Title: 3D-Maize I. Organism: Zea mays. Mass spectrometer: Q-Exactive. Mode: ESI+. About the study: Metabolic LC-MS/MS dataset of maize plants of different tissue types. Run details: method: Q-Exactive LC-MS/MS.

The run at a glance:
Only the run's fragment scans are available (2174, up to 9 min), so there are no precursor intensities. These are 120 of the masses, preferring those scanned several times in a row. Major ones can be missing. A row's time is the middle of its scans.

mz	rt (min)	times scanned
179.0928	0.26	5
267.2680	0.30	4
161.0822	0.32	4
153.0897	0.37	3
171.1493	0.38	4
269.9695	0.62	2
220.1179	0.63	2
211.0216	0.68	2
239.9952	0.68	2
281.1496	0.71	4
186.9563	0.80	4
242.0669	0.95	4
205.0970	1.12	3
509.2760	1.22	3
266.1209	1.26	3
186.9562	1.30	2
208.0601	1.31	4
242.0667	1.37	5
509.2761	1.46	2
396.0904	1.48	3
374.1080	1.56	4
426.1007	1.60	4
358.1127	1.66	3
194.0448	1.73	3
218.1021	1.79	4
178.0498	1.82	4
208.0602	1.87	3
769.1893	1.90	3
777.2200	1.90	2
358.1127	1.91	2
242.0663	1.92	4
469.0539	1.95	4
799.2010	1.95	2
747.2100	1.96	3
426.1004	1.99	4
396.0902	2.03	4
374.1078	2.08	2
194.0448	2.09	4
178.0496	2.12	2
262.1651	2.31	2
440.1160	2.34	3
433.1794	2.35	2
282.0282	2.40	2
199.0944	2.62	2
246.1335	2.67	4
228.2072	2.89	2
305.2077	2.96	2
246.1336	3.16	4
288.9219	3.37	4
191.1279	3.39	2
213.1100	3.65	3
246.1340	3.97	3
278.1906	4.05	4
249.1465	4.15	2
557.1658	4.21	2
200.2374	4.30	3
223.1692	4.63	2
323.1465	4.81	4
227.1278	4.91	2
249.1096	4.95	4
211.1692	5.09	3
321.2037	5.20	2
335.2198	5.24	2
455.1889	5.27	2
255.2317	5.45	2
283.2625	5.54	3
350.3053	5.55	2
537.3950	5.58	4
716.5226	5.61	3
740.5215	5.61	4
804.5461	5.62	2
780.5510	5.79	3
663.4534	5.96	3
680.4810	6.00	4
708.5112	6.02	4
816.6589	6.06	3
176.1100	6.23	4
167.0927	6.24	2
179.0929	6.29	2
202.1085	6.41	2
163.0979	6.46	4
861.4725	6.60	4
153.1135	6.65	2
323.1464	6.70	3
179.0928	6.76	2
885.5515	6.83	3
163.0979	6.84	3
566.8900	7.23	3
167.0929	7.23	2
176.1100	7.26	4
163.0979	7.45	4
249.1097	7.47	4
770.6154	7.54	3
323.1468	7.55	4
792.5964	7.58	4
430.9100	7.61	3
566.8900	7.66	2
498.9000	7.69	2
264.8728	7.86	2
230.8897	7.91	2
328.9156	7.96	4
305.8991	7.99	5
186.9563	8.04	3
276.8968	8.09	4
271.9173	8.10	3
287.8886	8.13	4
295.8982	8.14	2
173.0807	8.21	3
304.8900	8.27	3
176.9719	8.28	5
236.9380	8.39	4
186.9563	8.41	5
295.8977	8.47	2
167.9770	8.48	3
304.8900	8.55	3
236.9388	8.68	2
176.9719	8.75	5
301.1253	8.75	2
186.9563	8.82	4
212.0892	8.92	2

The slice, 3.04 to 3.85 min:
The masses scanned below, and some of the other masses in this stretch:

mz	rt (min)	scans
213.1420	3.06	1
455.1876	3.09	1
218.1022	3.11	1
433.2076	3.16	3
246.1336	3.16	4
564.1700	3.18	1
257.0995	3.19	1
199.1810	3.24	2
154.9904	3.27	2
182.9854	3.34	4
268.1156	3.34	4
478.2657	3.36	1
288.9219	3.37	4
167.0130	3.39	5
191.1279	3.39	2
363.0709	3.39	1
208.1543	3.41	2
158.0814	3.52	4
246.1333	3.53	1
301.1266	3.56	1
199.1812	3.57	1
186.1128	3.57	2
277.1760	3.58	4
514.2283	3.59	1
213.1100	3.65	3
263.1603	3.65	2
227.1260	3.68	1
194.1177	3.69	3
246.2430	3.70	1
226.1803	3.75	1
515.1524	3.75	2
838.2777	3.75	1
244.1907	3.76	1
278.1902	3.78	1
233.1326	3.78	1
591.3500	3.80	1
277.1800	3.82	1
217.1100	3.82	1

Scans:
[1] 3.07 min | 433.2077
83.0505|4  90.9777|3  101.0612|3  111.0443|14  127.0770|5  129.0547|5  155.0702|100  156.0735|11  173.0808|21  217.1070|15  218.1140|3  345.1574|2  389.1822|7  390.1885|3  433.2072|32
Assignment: [M+H]+ of C20H32O10; best candidate, uncertain: 1,4,7,14,17,20-hexaoxacyclohexacosane-8,13,21,26-tetrone, O=C1CCCCC(=O)OCCOCCOC(=O)CCCCC(=O)OCCOCCO1. Likely class: Carboxylic acids and derivatives.
Possible structures for C20H32O10 [M+H]+ (probability): 1,4,7,14,17,20-hexaoxacyclohexacosane-8,13,21,26-tetrone, O=C1CCCCC(=O)OCCOCCOC(=O)CCCCC(=O)OCCOCCO1 0.67; other 0.33
Peak assignments: 111.0443 = C6H7O2+; 129.0547 = C6H9O3+; 155.0702 = C8H11O3+; 173.0808 = C8H13O4+; 217.1070 = C10H17O5+; 389.1822 = C18H29O9+; 433.2072 = C20H33O10+ precursor

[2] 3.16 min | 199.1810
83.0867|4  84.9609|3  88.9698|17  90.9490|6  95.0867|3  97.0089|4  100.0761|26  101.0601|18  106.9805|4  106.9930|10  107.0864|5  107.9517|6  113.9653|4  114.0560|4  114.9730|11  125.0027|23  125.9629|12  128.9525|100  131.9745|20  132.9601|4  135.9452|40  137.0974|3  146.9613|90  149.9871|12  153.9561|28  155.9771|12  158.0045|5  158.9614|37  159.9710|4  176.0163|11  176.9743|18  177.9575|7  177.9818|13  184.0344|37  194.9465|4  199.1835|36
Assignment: Tentative composition C11H23N2O+. The call may need more than this one scan. Some main peaks are unassigned, so the spectrum may be mixed.

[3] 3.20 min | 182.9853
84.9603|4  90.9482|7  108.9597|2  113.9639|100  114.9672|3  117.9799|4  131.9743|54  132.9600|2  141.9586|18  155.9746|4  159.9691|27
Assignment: Likely inorganic or metal-containing ion.

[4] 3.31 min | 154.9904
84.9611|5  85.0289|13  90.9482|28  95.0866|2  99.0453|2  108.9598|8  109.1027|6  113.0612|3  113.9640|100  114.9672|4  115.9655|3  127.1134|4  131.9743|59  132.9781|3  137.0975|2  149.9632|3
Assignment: Likely inorganic or metal-containing ion.

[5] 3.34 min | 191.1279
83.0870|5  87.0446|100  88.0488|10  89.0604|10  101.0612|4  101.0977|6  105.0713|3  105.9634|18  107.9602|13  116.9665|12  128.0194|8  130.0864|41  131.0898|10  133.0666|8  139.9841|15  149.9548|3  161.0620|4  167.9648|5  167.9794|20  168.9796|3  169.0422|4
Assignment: Ion C9H19O4+, likely [M+H]+ of C9H18O4; structure open. Some main peaks are unassigned, so the spectrum may be mixed.

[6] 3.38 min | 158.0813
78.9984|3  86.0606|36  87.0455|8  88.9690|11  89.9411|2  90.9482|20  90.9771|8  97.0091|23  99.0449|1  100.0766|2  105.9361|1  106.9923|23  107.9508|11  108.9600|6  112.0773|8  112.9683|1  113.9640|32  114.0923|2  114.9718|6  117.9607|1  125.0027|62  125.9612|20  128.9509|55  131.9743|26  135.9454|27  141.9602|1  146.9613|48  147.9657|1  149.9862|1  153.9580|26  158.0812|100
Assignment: Ion formula C7H12NO3+; adduct and structure open. Another ion of the same compound would help confirm this. Some main peaks are unassigned, so the spectrum may be mixed.

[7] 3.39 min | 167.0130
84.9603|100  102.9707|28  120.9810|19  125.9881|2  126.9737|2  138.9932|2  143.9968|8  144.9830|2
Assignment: Likely inorganic or metal-containing ion.

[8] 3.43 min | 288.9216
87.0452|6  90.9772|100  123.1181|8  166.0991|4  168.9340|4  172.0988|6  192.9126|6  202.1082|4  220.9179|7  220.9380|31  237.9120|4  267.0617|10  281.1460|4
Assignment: Likely inorganic or metal-containing ion.

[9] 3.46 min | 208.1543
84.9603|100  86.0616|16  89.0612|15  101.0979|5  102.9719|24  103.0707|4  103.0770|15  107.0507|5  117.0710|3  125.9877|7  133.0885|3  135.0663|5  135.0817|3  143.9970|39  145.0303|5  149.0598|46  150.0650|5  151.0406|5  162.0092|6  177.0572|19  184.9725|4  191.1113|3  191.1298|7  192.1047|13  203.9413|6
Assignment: Comes out with scan 5, and the two masses fit one molecule, C9H18O4, as [M+H]+ there and [M+NH4]+ here. The ion is then C9H22NO4+.

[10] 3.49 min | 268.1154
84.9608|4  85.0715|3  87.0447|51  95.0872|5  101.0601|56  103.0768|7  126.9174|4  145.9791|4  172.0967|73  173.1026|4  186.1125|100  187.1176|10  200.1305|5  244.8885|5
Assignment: Ion C11H19NNaO5+, likely [M+Na]+ of C11H19NO5; structure open. Likely class: Carboxylic acids and derivatives. Another ion of the same compound would help confirm this.
Peak assignments: 87.0447 = C4H7O2+; 101.0601 = C5H9O2+; 172.0967 = C8H14NO3+; 186.1125 = C9H16NO3+

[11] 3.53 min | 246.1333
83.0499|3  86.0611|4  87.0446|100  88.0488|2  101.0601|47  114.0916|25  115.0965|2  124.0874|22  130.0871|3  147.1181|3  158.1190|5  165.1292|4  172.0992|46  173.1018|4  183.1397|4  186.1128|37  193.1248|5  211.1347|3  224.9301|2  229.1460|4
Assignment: Ion C11H20NO5+, likely [M+H]+ of C11H19NO5; structure open. Likely class: Carboxylic acids and derivatives.
Possible structures for C11H19NO5 [M+H]+ (probability): CCC(=O)OCCN(CCOC(C)=O)C(C)=O (in silico) 0.14; CCC(=O)N(CCOC(C)=O)CCOC(C)=O (in silico) 0.05; other 0.81
Peak assignments: 87.0446 = C4H7O2+; 101.0601 = C5H9O2+; 114.0916 = C6H12NO+; 158.1190 = C8H16NO2+; 186.1128 = C9H16NO3+

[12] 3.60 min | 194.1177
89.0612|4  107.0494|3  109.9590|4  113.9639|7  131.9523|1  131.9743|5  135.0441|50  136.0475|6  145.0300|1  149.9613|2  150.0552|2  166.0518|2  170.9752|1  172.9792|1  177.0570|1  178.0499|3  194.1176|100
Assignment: Tentative composition C11H16NO2+.
Peak assignments: 107.0494 = C7H7O+; 135.0441 = C8H7O2+; 150.0552 = C8H8NO2+; 194.1176 = C11H16NO2+ precursor

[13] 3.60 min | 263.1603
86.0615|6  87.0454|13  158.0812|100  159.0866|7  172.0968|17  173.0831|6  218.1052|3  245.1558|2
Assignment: Tentative composition C11H23N2O5+. This scan alone may not settle the call.
Peak assignments: 158.0812 = C7H12NO3+; 172.0968 = C8H14NO3+

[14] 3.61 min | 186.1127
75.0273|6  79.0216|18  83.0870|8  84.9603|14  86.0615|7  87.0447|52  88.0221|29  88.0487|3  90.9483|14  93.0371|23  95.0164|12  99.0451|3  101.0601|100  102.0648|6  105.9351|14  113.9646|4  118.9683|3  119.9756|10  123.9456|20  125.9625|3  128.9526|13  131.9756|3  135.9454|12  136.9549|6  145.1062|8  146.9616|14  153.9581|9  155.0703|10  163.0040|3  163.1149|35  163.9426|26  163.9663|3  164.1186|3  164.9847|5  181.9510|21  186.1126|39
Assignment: Tentative composition C9H16NO3+. Some main peaks are unassigned, so the spectrum may be mixed.

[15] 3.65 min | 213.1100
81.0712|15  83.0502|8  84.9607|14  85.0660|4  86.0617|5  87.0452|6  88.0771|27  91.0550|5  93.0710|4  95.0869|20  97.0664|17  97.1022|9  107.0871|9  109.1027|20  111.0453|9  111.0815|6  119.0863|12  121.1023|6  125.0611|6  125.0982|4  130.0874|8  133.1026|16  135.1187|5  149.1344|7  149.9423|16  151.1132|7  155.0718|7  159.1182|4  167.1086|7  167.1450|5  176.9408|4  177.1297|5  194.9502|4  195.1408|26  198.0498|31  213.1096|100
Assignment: Tentative composition C9H18NaO4+. Another ion of the same compound would help confirm this. Some main peaks are unassigned, so the spectrum may be mixed.

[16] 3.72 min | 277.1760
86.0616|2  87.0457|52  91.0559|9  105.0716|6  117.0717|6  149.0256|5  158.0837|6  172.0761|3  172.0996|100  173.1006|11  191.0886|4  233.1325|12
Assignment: Tentative composition C12H25N2O5+. This scan alone may not settle the call.
Peak assignments: 172.0996 = C11H12N2+•

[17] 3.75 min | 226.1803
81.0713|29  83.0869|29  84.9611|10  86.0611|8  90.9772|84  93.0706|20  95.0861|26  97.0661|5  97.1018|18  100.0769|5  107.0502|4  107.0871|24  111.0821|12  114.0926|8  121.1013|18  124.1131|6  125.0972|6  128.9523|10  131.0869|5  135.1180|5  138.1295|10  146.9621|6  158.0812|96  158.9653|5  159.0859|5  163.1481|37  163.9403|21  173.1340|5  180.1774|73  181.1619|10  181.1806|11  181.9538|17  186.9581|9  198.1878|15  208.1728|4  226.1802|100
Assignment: Ion formula C13H24NO2+; adduct and structure open. This scan alone may not settle the call.

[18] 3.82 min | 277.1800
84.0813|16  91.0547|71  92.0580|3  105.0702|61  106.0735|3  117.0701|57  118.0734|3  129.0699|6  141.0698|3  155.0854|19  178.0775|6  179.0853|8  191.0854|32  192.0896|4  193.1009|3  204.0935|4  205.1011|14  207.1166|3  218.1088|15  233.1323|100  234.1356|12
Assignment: Low-mass fragments fit 129.0699 C10H9+, 117.0701 C9H9+, 105.0702 C8H9+, 91.0547 C7H7+, 84.0813 C5H10N+. Often a marker: 91.0547 (benzyl or tropylium), 84.0813 (lysine or pipecolate immonium); isomers are possible.

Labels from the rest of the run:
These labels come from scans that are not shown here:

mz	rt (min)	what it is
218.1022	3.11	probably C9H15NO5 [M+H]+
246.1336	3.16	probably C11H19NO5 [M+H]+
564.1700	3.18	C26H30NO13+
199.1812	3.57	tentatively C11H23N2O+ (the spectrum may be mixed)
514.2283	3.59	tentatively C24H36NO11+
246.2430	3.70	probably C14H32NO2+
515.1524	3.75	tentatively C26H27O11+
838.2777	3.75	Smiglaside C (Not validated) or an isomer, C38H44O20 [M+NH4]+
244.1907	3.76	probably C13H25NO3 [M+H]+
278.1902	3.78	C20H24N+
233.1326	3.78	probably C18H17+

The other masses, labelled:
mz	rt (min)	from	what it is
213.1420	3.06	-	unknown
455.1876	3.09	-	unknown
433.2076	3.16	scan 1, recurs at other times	tentatively 1,4,7,14,17,20-hexaoxacyclohexacosane-8,13,21,26-tetrone, C20H32O10 [M+H]+, usually a lab contaminant (perhaps background, or a peak's tail)
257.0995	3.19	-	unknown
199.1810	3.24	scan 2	tentatively C11H23N2O+ (the spectrum may be mixed)
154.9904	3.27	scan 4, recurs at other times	probably an inorganic or metal-containing ion (perhaps background, or a peak's tail)
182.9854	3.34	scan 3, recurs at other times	probably an inorganic or metal-containing ion (perhaps background, or a peak's tail)
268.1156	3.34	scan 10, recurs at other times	probably C11H19NO5 [M+Na]+ (perhaps background, or a peak's tail)
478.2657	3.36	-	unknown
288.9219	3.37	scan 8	probably an inorganic or metal-containing ion
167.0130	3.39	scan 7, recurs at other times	probably an inorganic or metal-containing ion (perhaps background, or a peak's tail)
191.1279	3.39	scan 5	probably C9H18O4 [M+H]+ (the spectrum may be mixed)
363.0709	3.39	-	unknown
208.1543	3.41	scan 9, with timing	probably [M+NH4]+ of the molecule that gives 191.1279 (C9H18O4)
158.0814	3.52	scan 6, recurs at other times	probably C7H12NO3+ (the spectrum may be mixed) (perhaps background, or a peak's tail)
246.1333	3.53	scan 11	probably C11H19NO5 [M+H]+
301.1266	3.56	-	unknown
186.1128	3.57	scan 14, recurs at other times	tentatively C9H16NO3+ (the spectrum may be mixed) (perhaps background, or a peak's tail)
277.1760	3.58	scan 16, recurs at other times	tentatively C12H25N2O5+ (perhaps background, or a peak's tail)
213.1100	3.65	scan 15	tentatively C9H18NaO4+ (the spectrum may be mixed)
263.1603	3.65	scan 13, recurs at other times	tentatively C11H23N2O5+ (perhaps background, or a peak's tail)
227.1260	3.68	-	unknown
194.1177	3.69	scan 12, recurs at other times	tentatively C11H16NO2+ (perhaps background, or a peak's tail)
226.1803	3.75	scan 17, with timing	probably [M+H-H2O]+ of the molecule that gives 244.1907 (C13H25NO3)
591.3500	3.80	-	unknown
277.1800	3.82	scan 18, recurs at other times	unknown (perhaps background, or a peak's tail)
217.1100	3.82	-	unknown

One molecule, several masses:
- At 3.39 min, 2 masses probably come from one molecule, C9H18O4: 191.1279 [M+H]+ and 208.1543 [M+NH4]+.
- At 3.76 min, 2 masses probably come from one molecule, C13H25NO3: 244.1907 [M+H]+ and 226.1803 [M+H-H2O]+.